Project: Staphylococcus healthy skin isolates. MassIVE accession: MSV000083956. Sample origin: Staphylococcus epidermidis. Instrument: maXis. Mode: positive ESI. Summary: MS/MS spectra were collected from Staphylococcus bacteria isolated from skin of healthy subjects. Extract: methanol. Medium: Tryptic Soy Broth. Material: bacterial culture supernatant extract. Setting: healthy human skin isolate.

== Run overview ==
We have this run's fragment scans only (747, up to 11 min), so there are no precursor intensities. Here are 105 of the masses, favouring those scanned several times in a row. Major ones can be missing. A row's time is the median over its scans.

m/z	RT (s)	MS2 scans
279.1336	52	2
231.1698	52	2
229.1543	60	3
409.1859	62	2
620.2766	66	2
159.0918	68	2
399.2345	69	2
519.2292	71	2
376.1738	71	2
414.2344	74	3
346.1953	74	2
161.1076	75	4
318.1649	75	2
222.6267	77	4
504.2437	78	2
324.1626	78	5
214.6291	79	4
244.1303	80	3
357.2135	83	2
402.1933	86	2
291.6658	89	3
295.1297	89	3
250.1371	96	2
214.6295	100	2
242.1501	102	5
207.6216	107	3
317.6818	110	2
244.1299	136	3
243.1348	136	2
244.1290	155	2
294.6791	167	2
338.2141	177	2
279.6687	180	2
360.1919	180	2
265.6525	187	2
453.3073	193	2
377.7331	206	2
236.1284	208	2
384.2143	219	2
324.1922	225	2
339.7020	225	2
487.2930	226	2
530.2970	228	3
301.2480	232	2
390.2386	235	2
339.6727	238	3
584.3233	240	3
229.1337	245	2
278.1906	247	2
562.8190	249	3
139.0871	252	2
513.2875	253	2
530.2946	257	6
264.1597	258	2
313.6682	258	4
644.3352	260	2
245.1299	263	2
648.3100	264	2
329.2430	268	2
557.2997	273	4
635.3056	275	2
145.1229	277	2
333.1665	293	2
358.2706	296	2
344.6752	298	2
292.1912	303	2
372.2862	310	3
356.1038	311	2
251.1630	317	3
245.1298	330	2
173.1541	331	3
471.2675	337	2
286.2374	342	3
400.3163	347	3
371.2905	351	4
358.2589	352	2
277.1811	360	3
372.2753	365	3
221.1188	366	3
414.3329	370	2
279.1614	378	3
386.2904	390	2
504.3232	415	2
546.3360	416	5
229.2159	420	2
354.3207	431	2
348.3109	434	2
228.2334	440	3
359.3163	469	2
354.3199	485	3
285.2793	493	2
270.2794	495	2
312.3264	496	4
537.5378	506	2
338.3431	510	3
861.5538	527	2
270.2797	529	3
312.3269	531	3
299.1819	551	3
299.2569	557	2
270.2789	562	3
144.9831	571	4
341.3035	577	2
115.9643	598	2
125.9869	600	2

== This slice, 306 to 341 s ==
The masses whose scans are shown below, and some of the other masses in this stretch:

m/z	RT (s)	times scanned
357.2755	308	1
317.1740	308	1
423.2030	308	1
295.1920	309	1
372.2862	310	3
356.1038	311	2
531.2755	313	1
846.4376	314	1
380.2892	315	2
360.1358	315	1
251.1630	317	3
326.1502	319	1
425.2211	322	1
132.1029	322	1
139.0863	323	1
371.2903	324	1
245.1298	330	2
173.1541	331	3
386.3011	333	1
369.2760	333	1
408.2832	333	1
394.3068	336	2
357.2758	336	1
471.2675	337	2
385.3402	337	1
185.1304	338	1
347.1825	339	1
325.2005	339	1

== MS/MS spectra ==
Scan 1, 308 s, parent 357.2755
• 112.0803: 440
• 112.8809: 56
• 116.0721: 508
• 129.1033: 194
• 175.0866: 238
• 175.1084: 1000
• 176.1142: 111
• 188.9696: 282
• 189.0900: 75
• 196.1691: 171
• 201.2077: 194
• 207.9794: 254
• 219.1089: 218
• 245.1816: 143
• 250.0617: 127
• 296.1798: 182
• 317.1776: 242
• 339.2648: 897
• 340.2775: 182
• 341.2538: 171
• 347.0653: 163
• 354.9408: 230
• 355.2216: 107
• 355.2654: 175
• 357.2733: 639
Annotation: Ion C19H37N2O4+, likely [M+H]+ of C19H36N2O4; structure open. Likely class: Carboxylic acids and derivatives. A better scan would help confirm this.
Peak assignments: 116.0721 = C5H10NO2+; 129.1033 = C6H13N2O+; 175.0866 = C10H11N2O+; 175.1084 = C7H15N2O3+; 189.0900 = C12H13O2+; 196.1691 = C12H22NO+; 339.2648 = C19H35N2O3+; 357.2733 = precursor
Chance of each structure for C19H36N2O4 [M+H]+: CCCCCCCCCCCC(=O)NC(CCCNC(C)=O)C(=O)O (in silico) (8%); CCCCCCCCCCCC(=O)NCCCC(NC(C)=O)C(=O)O (in silico) (8%); other (84%)

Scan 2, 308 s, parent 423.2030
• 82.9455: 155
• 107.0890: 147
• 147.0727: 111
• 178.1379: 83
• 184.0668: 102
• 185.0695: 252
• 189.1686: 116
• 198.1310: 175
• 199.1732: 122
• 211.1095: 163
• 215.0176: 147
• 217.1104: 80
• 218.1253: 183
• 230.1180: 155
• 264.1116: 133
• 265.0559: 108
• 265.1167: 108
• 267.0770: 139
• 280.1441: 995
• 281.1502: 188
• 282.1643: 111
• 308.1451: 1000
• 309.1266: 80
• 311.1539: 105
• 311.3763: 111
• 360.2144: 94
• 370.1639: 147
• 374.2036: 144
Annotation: Ion C23H27N4O4+, likely [M+H]+ of C23H26N4O4; structure open. Likely class: Carboxylic acids and derivatives. A better scan would help confirm this.
Peak assignments: 185.0695 = C11H9N2O+; 230.1180 = C14H16NO2+; 264.1116 = C16H14N3O+; 265.1167 = C13H17N2O4+; 280.1441 = C17H18N3O+; 311.1539 = C22H19N2+
Chance of each structure for C23H26N4O4 [M+H]+: CCC(C)C(NC(=O)c1cc2c(cn1)[nH]c1ccccc12)C(=O)N1CCCC1C(=O)O (15%); CC(C)CC(NC(=O)c1cc2c(cn1)[nH]c1ccccc12)C(=O)N1CCCC1C(=O)O (12%); other (73%)

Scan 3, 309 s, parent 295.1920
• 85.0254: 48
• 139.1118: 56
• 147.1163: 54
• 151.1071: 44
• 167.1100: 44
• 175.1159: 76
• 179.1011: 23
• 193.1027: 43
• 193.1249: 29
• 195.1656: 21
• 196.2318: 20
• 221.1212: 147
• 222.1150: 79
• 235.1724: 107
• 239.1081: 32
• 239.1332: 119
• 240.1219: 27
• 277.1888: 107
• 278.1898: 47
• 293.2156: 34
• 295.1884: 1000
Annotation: The ion is C17H27O4+. A better scan would help confirm this.

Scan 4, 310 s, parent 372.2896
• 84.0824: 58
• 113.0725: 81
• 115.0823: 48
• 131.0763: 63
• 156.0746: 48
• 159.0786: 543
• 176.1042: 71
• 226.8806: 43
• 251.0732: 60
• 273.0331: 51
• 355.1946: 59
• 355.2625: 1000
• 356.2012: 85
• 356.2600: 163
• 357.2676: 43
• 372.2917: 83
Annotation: Mass differences fit NH3 to 355.2625. Candidate ion formulas, none certain: C24H38NO2+ 0.76; C21H42NO2S+ 0.24. Top candidate: [M+H]+ of C24H37NO2. Assuming C24H38NO2+: assigned ions: 356.2600 C23H34NO2+, 355.2625 C24H35O2+, 159.0786 C11H11O+, 84.0824 C5H10N+. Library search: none.

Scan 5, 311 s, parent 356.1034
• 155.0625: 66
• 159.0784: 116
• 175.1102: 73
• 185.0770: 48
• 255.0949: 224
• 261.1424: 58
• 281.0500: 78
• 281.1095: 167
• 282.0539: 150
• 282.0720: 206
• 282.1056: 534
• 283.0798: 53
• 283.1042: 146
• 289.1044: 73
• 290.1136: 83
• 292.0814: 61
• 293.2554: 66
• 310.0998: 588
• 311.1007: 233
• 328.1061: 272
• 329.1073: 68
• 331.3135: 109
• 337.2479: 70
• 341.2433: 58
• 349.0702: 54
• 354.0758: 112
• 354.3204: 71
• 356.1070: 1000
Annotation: The ion is C21H14N3O3+. A better scan would help confirm this.

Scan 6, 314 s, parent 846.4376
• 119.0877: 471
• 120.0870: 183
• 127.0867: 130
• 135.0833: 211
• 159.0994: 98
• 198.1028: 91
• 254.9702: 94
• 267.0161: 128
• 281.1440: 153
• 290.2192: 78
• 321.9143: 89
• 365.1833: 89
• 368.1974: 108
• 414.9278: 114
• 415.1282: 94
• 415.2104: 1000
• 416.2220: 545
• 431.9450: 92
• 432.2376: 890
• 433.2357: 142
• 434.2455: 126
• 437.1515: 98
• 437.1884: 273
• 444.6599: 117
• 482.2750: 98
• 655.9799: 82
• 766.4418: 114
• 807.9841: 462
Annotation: Tentative composition C48H64NO12+. Another ion of the same compound would help confirm this.
Peak assignments: 415.1282 = C29H19O3+; 415.2104 = C24H31O6+; 416.2220 = C27H30NO3+; 432.2376 = C24H34NO6+; 433.2357 = C28H33O4+; 434.2455 = C31H32NO+; 437.1515 = C32H21O2+; 437.1884 = C33H25O+; 482.2750 = C25H40NO8+

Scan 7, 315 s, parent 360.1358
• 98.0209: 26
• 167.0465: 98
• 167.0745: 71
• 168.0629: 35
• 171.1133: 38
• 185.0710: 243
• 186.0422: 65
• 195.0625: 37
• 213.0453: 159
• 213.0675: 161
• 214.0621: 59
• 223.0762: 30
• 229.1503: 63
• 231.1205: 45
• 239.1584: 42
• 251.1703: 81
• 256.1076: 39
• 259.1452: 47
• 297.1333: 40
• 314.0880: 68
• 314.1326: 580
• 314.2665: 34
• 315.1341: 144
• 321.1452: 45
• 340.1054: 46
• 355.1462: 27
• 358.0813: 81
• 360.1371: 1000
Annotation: The ion is C21H18N3O3+. A better scan would help confirm this.

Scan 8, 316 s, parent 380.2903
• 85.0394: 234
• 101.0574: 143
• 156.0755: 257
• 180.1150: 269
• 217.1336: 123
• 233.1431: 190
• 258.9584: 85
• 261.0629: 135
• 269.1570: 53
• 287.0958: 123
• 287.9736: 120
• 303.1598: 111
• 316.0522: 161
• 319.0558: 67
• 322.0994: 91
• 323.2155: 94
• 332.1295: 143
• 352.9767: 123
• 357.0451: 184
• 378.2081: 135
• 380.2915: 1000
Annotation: Tentative composition C21H38N3O3+. A better scan would help confirm this.

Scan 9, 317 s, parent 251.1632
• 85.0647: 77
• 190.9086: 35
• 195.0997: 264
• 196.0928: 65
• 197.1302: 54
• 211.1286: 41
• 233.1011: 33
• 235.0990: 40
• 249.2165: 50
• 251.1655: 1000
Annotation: Tentative composition C15H23O3+.
Peak assignments: 85.0647 = C5H9O+; 195.0997 = C11H15O3+; 197.1302 = C15H17+; 251.1655 = precursor

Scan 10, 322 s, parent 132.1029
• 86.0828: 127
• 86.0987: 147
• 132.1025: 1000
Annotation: The ion is C6H14NO2+. A better scan would help confirm this.

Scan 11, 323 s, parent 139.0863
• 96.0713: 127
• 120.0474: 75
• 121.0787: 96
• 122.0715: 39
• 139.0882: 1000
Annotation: The ion is C7H11N2O+. A better scan would help confirm this.

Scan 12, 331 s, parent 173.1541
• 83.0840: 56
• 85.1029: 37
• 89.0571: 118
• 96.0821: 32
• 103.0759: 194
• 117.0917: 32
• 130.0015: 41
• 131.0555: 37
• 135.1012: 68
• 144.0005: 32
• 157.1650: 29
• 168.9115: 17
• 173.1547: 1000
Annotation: Ion C10H21O2+, likely [M+H]+ of C10H20O2; structure open.

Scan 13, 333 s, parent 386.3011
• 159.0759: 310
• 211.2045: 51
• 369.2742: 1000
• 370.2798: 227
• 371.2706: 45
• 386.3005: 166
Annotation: Tentatively Citrulline-C14:0, CCCCCCCCCCCCCC(=O)NC(CCCNC(N)=O)C(=O)O or a related isomer (C20H39N3O4, [M+H]+). The candidate was generated in silico. Likely class: Carboxylic acids and derivatives.
Peak assignments: 159.0759 = C6H11N2O3+; 211.2045 = C14H27O+; 369.2742 = C20H37N2O4+; 386.3005 = precursor

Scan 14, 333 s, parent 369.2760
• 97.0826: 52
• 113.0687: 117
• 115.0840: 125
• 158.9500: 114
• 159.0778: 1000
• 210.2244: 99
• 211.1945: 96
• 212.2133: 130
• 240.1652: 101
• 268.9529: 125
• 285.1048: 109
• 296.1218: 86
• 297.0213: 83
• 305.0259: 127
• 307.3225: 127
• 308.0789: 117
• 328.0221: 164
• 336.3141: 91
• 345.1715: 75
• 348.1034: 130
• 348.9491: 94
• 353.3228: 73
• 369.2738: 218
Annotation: Elutes with scan 13, and the two masses fit one molecule, C20H39N3O4, as [M+H]+ there and [M+H-NH3]+ here. That would make the ion C20H37N2O4+.

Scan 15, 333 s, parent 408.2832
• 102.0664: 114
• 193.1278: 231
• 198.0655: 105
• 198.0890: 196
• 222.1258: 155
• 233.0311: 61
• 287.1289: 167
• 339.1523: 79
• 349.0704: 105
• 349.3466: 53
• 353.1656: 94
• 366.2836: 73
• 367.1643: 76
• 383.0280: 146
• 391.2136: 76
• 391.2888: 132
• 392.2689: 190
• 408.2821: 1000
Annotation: Appears at about the same time as scan 13, and the two masses fit one molecule, C20H39N3O4, as [M+H]+ there and [M+Na]+ here. So this ion is probably C20H39N3NaO4+.

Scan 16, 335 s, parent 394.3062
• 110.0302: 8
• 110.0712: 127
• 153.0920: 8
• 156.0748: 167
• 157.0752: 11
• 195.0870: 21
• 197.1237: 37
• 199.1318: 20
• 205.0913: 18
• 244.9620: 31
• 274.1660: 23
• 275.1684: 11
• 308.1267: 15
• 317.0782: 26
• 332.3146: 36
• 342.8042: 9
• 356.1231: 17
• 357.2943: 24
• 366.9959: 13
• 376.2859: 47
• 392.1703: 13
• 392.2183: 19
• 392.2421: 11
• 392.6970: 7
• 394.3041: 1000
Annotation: Tentative composition C22H40N3O3+. Likely class: Carboxylic acids and derivatives.
Peak assignments: 110.0712 = C5H8N3+; 153.0920 = C9H13O2+; 156.0748 = C6H10N3O2+; 199.1318 = C11H19O3+; 394.3041 = precursor

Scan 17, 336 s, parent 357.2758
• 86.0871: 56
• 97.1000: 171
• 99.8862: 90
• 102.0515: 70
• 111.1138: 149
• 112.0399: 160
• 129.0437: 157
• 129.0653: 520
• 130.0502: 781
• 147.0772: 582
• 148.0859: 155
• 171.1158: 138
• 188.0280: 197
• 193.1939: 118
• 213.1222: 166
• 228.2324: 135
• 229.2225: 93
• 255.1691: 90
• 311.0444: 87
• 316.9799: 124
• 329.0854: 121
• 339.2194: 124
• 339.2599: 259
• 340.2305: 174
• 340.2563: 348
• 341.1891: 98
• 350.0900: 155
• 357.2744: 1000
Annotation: [M+H]+ of C19H36N2O4; probably Gln-C14:0, CCCCCCCCCCCCCC(=O)NC(CCC(N)=O)C(=O)O or a near isomer. Likely class: Carboxylic acids and derivatives.
Peak assignments: 97.1000 = C7H13+; 112.0399 = C5H6NO2+; 129.0437 = C8H5N2+; 129.0653 = C5H9N2O2+; 130.0502 = C5H8NO3+; 147.0772 = C5H11N2O3+; 171.1158 = C13H15+; 193.1939 = C14H25+; 213.1222 = C10H17N2O3+; 228.2324 = C14H30NO+; 255.1691 = C13H23N2O3+; 339.2599 = C19H35N2O3+; 357.2744 = precursor
Chance of each structure for C19H36N2O4 [M+H]+: Gln-C14:0, CCCCCCCCCCCCCC(=O)NC(CCC(N)=O)C(=O)O (43%); 5-amino-5-oxo-4-(tetradecanoylamino)pentanoic acid, CCCCCCCCCCCCCC(=O)NC(CCC(=O)O)C(N)=O (13%); 2-amino-5-oxo-5-(tetradecanoylamino)pentanoic acid, CCCCCCCCCCCCCC(=O)NC(=O)CCC(N)C(=O)O (5%); other (39%)

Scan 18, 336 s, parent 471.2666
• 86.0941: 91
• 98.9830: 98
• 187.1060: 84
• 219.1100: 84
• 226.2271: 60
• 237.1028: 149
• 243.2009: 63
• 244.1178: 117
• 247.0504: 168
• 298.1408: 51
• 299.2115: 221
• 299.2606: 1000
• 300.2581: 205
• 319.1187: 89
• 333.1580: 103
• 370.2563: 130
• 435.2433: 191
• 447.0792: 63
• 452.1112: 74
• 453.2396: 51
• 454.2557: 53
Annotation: Probably LPG 15:0, C21H43O9P, as [M+H]+. A better scan would help confirm this.
Peak assignments: 98.9830 = H4O4P+; 299.2606 = C18H35O3+

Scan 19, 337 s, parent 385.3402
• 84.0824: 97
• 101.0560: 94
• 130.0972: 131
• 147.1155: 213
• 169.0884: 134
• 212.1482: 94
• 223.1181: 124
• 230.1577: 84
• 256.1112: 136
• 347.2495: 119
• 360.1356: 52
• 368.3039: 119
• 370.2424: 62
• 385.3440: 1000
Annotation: The ion is C22H45N2O3+. A better scan would help confirm this.

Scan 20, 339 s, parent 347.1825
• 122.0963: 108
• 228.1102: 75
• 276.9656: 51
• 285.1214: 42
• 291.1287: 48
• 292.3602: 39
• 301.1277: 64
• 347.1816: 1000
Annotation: Tentative composition C18H28NaO5+. Another ion of the same compound would help confirm this.

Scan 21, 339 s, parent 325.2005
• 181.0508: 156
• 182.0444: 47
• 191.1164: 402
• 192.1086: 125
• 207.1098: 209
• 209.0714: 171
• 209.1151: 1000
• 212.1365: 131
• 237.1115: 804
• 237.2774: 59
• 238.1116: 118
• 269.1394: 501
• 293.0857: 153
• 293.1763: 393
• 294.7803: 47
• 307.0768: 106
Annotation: Mass differences fit CH4O to 293.1763, C4H8 to 269.1394. No formula scored well. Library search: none.

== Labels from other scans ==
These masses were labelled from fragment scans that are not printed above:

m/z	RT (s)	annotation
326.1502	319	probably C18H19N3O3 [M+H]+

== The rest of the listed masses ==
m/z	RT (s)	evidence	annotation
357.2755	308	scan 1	probably C19H36N2O4 [M+H]+
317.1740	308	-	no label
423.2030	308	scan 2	probably C23H26N4O4 [M+H]+
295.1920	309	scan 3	probably C17H27O4+
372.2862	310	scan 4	no label
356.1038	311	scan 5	probably C21H14N3O3+
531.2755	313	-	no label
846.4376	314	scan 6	tentatively C48H64NO12+
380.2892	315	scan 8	tentatively C21H38N3O3+
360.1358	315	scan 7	probably C21H18N3O3+
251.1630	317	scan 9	tentatively C15H23O3+
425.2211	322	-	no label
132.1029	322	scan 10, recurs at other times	probably C6H14NO2+ (perhaps background, or a peak's tail)
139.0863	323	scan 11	probably C7H11N2O+
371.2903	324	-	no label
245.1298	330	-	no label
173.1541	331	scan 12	probably C10H20O2 [M+H]+
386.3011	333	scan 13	tentatively Citrulline-C14:0 or an isomer, C20H39N3O4 [M+H]+
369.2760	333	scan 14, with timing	probably [M+H-NH3]+ of the molecule that gives 386.3011 (tentatively Citrulline-C14:0 or an isomer)
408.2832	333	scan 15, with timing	probably [M+Na]+ of the molecule that gives 386.3011 (tentatively Citrulline-C14:0 or an isomer)
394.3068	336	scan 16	tentatively C22H40N3O3+
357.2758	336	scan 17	likely Gln-C14:0 or an isomer, C19H36N2O4 [M+H]+
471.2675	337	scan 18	likely LPG 15:0, C21H43O9P [M+H]+
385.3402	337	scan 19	probably C22H45N2O3+
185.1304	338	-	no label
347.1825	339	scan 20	tentatively C18H28NaO5+
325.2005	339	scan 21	no label

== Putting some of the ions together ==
- At 333 s, 3 masses probably come from one molecule, tentatively Citrulline-C14:0 or an isomer (C20H39N3O4): 386.3011 [M+H]+, 408.2832 [M+Na]+ and 369.2760 [M+H-NH3]+.